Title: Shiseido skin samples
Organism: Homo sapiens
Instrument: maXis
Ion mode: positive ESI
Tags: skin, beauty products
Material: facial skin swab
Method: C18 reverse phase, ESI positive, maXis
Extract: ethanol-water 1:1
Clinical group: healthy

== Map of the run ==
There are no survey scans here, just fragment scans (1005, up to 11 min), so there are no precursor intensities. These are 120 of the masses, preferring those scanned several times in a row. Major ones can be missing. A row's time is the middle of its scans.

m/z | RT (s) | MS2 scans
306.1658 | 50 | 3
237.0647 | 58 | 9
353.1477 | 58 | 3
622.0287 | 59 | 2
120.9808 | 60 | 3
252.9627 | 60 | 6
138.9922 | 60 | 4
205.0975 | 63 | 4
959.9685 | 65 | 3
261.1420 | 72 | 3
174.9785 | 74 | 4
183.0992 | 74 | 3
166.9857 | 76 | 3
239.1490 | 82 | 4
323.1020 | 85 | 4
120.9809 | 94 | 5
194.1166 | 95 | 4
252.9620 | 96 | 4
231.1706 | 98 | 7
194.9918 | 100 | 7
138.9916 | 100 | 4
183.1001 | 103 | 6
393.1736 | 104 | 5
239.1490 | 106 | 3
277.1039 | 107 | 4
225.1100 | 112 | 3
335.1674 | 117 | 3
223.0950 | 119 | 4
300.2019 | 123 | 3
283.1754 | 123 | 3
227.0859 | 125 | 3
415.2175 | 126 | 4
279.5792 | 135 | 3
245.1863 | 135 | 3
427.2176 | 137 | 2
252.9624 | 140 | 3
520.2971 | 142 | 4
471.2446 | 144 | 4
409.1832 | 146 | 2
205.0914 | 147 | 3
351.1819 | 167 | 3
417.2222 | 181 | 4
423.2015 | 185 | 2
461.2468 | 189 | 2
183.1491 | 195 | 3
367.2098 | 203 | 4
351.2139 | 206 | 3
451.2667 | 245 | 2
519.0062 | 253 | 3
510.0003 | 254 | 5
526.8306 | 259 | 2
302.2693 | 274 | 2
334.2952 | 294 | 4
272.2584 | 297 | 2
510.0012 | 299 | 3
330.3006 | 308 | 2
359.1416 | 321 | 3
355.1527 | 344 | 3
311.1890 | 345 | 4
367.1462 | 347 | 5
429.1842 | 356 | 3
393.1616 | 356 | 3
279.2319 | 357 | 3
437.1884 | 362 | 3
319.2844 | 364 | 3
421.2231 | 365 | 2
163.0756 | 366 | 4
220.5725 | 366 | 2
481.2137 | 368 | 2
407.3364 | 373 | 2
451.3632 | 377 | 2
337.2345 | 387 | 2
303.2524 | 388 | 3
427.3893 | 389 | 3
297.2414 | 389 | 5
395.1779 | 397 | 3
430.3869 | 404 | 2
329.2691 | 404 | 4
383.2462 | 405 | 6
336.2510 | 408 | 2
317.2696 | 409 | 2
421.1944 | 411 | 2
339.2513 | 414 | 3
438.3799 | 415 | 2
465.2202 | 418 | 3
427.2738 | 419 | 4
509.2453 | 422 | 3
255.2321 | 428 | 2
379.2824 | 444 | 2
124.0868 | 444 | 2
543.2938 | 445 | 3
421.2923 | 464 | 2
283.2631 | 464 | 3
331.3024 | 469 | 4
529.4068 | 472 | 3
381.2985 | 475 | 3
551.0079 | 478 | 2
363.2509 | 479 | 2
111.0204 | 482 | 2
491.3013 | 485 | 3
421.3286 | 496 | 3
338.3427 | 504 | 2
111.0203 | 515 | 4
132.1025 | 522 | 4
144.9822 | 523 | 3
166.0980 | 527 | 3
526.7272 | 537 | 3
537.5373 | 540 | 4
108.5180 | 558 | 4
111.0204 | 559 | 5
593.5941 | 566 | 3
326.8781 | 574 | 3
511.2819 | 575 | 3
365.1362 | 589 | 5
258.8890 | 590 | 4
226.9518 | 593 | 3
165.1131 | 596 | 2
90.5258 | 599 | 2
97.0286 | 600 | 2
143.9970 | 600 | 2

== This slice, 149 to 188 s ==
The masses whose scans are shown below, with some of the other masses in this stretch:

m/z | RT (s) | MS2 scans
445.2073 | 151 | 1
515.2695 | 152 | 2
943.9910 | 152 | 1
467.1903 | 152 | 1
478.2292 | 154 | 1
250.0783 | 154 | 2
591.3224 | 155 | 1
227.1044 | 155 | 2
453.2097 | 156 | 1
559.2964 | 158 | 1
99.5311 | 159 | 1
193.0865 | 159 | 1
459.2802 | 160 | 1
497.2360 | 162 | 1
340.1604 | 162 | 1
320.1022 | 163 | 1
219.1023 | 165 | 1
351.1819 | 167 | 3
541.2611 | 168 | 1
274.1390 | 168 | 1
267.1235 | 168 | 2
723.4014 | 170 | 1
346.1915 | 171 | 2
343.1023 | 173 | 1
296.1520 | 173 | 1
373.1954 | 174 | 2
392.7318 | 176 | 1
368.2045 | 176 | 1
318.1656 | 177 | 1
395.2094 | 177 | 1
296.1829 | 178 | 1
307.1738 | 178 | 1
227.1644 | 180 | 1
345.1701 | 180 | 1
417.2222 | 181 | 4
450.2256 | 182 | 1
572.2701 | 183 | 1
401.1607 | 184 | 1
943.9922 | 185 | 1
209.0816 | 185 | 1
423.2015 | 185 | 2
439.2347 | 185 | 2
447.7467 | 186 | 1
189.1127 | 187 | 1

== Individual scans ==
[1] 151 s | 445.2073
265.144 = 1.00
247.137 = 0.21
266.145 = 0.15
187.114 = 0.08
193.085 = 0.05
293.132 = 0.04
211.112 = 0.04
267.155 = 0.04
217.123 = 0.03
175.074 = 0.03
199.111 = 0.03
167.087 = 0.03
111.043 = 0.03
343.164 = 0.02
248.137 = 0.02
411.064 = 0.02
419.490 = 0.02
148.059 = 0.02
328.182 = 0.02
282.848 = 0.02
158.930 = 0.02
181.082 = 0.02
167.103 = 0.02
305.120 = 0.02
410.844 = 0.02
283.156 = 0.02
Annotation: C21H32O10, [M+H]+: CC(C=CC1(O)C2(C)COC1(C)CC(OC1OC(CO)C(O)C(O)C1O)C2)=CC(=O)O or an isomer (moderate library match).
Peak assignments:
  111.043 C6H7O2+
  187.114 C13H15O+
  193.085 C11H13O3+
  199.111 C14H15O+
  211.112 C15H15O+
  217.123 C14H17O2+
  265.144 C15H21O4+

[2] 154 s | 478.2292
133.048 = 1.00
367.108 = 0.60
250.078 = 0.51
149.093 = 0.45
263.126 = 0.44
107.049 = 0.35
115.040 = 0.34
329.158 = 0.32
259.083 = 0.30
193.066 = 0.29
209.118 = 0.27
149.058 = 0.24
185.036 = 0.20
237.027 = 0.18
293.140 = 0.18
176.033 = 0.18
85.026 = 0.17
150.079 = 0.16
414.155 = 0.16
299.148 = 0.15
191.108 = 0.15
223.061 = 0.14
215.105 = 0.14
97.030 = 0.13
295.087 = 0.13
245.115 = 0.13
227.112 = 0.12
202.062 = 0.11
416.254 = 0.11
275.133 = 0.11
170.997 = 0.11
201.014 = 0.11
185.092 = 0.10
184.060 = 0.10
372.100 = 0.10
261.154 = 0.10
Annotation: The ion is C21H36NO11+. Estimated probability 0.97.
Peak assignments:
  97.030 C5H5O2+
  107.049 C7H7O+
  115.040 C5H7O3+
  133.048 C5H9O4+
  176.033 C9H6NO3+
  184.060 C8H10NO4+
  191.108 C12H15O2+
  193.066 C14H9O+
  209.118 C12H17O3+
  215.105 C14H15O2+
  223.061 C11H11O5+
  227.112 C8H19O7+
  245.115 C15H17O3+
  259.083 C11H15O7+
  299.148 C15H23O6+
  329.158 C16H25O7+

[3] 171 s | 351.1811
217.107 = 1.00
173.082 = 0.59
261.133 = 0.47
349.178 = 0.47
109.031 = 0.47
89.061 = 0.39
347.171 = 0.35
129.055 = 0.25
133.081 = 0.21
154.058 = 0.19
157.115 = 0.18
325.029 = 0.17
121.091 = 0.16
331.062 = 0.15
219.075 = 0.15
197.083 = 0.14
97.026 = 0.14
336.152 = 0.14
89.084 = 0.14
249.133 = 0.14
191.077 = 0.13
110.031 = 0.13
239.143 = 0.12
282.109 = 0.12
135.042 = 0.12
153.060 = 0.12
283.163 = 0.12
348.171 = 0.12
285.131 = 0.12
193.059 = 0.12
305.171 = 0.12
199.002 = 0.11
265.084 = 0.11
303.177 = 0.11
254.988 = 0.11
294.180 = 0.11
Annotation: Ion formula probably C19H27O6+. This spectrum alone may not be enough to confirm it. Much of the strong signal is not assigned to this ion.

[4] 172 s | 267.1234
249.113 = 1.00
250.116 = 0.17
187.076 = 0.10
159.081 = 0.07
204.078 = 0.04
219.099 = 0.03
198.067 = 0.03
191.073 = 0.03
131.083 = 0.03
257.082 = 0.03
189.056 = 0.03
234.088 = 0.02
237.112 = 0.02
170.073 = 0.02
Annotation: C14H19O5+; most likely C14H18O5 as [M+H]+. No structure assigned. Estimated probability 0.93.
Peak assignments:
  159.081 C11H11O+
  187.076 C12H11O2+
  249.113 C14H17O4+

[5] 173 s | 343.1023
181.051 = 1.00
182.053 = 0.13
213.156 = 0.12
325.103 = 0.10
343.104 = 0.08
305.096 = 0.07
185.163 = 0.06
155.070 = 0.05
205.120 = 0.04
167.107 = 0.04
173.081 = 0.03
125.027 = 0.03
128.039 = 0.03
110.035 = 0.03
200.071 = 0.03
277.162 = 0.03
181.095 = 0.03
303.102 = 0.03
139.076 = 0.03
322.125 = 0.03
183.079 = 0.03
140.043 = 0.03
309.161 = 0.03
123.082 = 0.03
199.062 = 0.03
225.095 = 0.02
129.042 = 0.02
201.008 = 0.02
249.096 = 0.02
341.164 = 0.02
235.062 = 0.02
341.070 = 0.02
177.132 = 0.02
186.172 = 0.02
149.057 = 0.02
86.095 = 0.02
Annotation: C15H19O9+; most likely C15H18O9 as [M+H]+. No structure assigned. A better scan would help confirm this. Estimated probability 0.74.
Peak assignments:
  155.070 C8H11O3+
  181.051 C9H9O4+
  343.104 C15H19O9+ precursor

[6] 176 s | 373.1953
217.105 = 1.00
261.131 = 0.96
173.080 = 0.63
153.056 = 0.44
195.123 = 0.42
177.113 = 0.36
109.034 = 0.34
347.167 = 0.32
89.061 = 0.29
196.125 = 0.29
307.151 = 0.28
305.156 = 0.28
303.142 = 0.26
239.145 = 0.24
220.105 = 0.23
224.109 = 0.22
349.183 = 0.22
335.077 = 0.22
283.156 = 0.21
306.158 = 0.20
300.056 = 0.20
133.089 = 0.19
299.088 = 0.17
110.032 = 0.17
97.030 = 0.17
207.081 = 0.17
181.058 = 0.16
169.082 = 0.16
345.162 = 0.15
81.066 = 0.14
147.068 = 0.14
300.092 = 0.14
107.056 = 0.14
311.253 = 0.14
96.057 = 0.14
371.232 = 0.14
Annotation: Losses from the precursor: C2H4 to 345.162. By mass alone: 89.061 C4H9O2+. Formula: undetermined. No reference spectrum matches.

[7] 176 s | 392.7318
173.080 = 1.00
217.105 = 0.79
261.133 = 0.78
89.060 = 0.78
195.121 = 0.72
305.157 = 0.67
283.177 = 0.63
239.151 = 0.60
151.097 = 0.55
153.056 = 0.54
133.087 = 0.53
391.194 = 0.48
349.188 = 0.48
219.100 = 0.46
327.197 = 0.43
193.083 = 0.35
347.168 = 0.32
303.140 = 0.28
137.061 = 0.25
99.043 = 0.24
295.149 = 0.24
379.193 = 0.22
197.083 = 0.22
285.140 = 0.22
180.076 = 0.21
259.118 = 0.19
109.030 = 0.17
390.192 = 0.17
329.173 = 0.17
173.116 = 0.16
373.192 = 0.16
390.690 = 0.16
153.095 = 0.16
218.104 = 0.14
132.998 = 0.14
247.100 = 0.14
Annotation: By mass alone: 89.060 C4H9O2+. Formula: undetermined. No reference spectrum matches.

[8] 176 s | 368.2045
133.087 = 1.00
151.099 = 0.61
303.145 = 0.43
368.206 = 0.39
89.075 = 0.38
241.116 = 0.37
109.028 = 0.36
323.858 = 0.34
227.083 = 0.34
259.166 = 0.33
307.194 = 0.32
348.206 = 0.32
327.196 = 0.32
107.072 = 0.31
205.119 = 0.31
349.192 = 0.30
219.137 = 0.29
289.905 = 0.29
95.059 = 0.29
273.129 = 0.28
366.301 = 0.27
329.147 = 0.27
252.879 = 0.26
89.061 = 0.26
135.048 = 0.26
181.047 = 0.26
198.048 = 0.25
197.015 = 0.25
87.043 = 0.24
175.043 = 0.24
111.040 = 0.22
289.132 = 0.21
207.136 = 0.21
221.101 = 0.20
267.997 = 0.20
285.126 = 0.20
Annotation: By mass alone: 89.061 C4H9O2+, 87.043 C4H7O2+. Formula: undetermined. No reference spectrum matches.

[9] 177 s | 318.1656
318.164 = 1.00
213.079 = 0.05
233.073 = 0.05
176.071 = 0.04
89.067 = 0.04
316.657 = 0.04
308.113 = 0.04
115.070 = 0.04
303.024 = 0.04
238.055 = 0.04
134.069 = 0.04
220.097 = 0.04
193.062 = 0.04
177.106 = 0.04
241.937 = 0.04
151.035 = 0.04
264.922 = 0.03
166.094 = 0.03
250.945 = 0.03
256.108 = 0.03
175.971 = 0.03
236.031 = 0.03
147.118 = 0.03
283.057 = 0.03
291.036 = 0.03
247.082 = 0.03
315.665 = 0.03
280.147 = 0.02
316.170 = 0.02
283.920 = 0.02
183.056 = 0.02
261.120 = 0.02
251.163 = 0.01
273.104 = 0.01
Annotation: Ion formula probably C16H25NNaO4+. This ion alone may not settle the call.

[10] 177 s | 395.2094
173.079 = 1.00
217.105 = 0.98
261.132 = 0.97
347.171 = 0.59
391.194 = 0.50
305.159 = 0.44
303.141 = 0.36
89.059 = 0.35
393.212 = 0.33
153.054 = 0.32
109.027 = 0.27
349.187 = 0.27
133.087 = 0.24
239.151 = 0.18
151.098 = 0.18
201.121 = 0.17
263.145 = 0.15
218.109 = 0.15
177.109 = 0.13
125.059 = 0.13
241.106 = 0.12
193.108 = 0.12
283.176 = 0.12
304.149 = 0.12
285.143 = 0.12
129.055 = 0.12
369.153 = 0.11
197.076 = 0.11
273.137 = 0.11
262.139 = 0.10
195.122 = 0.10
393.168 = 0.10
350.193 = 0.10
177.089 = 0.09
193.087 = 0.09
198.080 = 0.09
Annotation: Losses from the precursor: C3H9NO2 to 304.149. By mass alone: 89.059 C4H9O2+. Formula: undetermined. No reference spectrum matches.

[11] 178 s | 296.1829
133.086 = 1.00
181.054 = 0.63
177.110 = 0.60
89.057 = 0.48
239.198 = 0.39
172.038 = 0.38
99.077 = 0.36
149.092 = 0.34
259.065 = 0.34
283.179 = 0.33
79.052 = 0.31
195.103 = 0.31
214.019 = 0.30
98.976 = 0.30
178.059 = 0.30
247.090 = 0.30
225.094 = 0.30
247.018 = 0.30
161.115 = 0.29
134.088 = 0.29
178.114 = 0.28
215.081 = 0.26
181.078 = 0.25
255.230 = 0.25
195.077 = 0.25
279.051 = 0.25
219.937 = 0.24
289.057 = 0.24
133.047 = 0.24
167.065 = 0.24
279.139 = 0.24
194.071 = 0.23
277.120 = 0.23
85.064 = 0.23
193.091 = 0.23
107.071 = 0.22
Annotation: Ion formula probably C16H26NO4+. A better scan would help confirm this. Much of the strong signal is not assigned to this ion.

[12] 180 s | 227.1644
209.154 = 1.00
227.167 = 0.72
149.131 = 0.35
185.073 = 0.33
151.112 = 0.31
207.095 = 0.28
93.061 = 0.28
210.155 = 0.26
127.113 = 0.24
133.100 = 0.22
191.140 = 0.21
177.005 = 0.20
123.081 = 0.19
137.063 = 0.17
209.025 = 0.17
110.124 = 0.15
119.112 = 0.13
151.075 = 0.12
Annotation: Ion formula probably C13H23O3+.

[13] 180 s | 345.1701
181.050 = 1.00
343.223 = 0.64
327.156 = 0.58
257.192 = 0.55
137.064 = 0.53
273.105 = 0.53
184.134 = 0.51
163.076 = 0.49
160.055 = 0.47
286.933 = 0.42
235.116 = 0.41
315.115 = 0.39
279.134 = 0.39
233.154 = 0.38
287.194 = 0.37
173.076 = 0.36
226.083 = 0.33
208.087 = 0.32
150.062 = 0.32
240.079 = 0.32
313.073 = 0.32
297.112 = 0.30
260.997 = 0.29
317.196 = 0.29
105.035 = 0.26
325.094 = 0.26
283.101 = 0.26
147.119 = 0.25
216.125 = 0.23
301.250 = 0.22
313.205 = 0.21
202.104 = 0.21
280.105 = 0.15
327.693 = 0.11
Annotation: Ion formula probably C20H25O5+. Much of the strong signal is not assigned to this ion.

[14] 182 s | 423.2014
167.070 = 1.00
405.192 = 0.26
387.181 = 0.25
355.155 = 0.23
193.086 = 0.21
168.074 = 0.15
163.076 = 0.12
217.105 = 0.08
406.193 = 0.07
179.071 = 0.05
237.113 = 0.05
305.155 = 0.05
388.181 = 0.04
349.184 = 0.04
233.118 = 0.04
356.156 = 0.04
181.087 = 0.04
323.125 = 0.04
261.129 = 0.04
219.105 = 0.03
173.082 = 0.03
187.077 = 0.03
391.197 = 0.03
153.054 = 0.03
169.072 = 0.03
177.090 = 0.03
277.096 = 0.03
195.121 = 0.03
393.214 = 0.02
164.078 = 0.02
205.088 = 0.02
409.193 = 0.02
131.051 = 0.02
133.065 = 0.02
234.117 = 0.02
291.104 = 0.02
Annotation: Tentatively 5,5'-Dimethoxysecoisolariciresinol, COc1cc(CC(CO)C(CO)Cc2cc(OC)c(O)c(OC)c2)cc(OC)c1O (C22H30O8, [M+H]+). Estimated probability 0.56.
Candidates for C22H30O8 [M+H]+, with the chance of each:
  5,5'-Dimethoxysecoisolariciresinol, COc1cc(CC(CO)C(CO)Cc2cc(OC)c(O)c(OC)c2)cc(OC)c1O 56%
  not listed 44%
Peak assignments:
  163.076 C10H11O2+
  167.070 C9H11O3+
  179.071 C10H11O3+
  193.086 C11H13O3+
  217.105 C10H17O5+
  233.118 C14H17O3+
  237.113 C13H17O4+
  305.155 C21H21O2+
  355.155 C21H23O5+
  387.181 C22H27O6+
  405.192 C22H29O7+

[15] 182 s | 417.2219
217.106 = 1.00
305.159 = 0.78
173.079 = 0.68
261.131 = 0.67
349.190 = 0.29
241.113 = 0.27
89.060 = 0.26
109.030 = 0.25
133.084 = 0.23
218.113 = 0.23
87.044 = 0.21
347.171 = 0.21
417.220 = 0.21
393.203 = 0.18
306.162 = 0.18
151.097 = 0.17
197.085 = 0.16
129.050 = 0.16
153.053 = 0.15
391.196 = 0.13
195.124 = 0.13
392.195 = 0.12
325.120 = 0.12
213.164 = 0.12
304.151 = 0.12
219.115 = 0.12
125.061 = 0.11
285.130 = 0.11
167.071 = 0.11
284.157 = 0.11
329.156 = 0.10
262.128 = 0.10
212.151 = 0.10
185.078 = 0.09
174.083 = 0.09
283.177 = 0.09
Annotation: By mass alone: 125.061 C7H9O2+, 89.060 C4H9O2+, 87.044 C4H7O2+. Tentative formulas, best first: C19H33N2O8+ 0.13. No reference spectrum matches.

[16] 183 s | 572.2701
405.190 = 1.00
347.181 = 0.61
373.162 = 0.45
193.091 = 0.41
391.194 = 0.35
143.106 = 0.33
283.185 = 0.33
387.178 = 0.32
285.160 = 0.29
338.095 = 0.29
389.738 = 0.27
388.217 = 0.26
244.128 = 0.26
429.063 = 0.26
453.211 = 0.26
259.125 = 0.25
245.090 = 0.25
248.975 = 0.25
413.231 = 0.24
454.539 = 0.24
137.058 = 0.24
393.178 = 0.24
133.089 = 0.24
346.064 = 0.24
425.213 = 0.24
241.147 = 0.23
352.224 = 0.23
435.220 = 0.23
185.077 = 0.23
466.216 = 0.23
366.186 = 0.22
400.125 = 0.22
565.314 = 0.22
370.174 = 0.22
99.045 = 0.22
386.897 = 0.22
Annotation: Ion formula probably C27H42NO12+. A better scan would help confirm this. Estimated probability 0.79.
Peak assignments:
  99.045 C5H7O2+
  137.058 C8H9O2+
  143.106 C8H15O2+
  370.174 C14H28NO10+
  388.217 C15H34NO10+
  393.178 C17H29O10+
  400.125 C17H22NO10+
  405.190 C22H29O7+
  413.231 C25H33O5+
  425.213 C22H33O8+
  435.220 C20H35O10+
  453.211 C23H33O9+

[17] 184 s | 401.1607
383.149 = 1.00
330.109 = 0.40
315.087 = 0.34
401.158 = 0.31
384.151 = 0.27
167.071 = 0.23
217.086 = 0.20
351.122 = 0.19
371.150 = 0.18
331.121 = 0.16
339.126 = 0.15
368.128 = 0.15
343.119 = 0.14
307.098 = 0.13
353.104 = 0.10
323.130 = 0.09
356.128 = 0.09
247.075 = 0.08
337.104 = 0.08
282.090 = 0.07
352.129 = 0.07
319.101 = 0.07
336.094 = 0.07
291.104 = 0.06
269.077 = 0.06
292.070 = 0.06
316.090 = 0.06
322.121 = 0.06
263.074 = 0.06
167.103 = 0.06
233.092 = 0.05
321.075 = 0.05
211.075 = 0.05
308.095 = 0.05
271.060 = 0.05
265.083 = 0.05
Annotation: Likely syringaresinol, COc1cc(C2OCC3C(c4cc(OC)c(O)c(OC)c4)OCC23)cc(OC)c1O or a close isomer (C22H26O8, [M+H-H2O]+). Estimated probability 0.77.
Candidates for C22H26O8 [M+H-H2O]+, with the chance of each:
  syringaresinol, COc1cc(C2OCC3C(c4cc(OC)c(O)c(OC)c4)OCC23)cc(OC)c1O 49%
  not listed 51%
Peak assignments:
  167.071 C9H11O3+
  211.075 C14H11O2+
  217.086 C13H13O3+
  265.083 C17H13O3+
  271.060 C15H11O5+
  291.104 C19H15O3+
  307.098 C19H15O4+
  315.087 C17H15O6+
  321.075 C19H13O5+
  323.130 C20H19O4+
  331.121 C18H19O6+
  337.104 C20H17O5+
  339.126 C20H19O5+
  343.119 C19H19O6+
  351.122 C21H19O5+
  353.104 C20H17O6+
  371.150 C21H23O6+
  383.149 C22H23O6+
  401.158 C22H25O7+ precursor

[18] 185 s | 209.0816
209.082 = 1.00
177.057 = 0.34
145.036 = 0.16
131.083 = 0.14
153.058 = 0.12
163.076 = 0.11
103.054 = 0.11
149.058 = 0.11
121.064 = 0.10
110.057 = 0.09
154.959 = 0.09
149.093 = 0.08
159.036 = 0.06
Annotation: The ion is C11H13O4+.

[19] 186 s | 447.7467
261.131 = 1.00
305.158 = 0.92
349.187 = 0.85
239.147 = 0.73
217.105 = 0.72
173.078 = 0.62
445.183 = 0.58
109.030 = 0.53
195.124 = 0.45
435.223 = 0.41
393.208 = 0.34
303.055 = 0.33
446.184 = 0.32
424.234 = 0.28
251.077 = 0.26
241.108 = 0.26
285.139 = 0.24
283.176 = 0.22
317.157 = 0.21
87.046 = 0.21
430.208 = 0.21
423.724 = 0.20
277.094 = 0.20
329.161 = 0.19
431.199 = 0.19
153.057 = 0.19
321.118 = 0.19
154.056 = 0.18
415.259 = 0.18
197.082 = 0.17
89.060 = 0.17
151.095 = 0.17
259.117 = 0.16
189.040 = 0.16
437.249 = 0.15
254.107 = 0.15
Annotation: By mass alone: 89.060 C4H9O2+, 87.046 C4H7O2+. Formula: undetermined. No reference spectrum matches.

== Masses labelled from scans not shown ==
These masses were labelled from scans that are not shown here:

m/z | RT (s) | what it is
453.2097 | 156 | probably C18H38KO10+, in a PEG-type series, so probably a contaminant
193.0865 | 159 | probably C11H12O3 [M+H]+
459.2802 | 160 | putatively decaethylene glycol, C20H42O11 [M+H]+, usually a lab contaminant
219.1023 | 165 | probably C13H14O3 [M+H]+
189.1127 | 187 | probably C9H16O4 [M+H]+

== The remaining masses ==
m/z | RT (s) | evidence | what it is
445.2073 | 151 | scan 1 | tentatively CC(C=CC1(O)C2(C)COC1(C)CC(OC1OC(CO)C(O)C(O)C1O)C2)=CC(=O)O or an isomer, C21H32O10 [M+H]+
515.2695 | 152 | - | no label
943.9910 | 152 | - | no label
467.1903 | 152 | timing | probably [M+Na]+ of the molecule that gives 445.2073 (C21H32O10)
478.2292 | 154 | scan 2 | C21H36NO11+
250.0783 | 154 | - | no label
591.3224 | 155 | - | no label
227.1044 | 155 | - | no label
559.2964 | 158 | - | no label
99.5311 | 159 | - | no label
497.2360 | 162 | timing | probably [M+K]+ of the molecule that gives 459.2802 (putatively decaethylene glycol), usually a lab contaminant
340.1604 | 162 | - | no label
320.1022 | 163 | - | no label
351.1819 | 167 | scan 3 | tentatively C19H27O6+ (the spectrum may be mixed), in a PEG-type series, so probably a contaminant
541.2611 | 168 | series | probably a PEG-type polymer or detergent, one of a series with steps of C2H4O
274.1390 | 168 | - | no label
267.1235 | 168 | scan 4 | probably C14H18O5 [M+H]+
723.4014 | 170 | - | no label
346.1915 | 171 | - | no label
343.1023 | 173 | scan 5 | probably C15H18O9 [M+H]+
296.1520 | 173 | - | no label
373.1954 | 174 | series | probably a PEG-type polymer or detergent, one of a series with steps of C2H4O
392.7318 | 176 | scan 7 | no label
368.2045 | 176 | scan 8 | no label
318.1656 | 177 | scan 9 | tentatively C16H25NNaO4+
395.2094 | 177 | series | probably a PEG-type polymer or detergent, one of a series with steps of C2H4O
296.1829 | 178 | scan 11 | tentatively C16H26NO4+ (the spectrum may be mixed)
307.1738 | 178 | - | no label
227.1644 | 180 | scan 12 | tentatively C13H23O3+
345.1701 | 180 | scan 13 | tentatively C20H25O5+ (the spectrum may be mixed)
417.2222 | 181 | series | probably a PEG-type polymer or detergent, one of a series with steps of C2H4O
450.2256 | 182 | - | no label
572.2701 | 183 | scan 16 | tentatively C27H42NO12+
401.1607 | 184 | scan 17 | likely syringaresinol or an isomer, C22H26O8 [M+H-H2O]+
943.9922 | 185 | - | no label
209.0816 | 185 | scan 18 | probably C11H13O4+
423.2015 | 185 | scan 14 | tentatively 5,5'-Dimethoxysecoisolariciresinol, C22H30O8 [M+H]+
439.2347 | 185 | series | probably a PEG-type polymer or detergent, one of a series with steps of C2H4O
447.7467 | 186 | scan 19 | no label

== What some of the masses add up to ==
- At 151 s, 2 masses probably come from one molecule, tentatively CC(C=CC1(O)C2(C)COC1(C)CC(OC1OC(CO)C(O)C(O)C1O)C2)=CC(=O)O or an isomer (C21H32O10): 445.2073 [M+H]+ and 467.1903 [M+Na]+.
- At 160 s, 2 masses probably come from one molecule, putatively decaethylene glycol (C20H42O11), usually a lab contaminant: 459.2802 [M+H]+ and 497.2360 [M+K]+.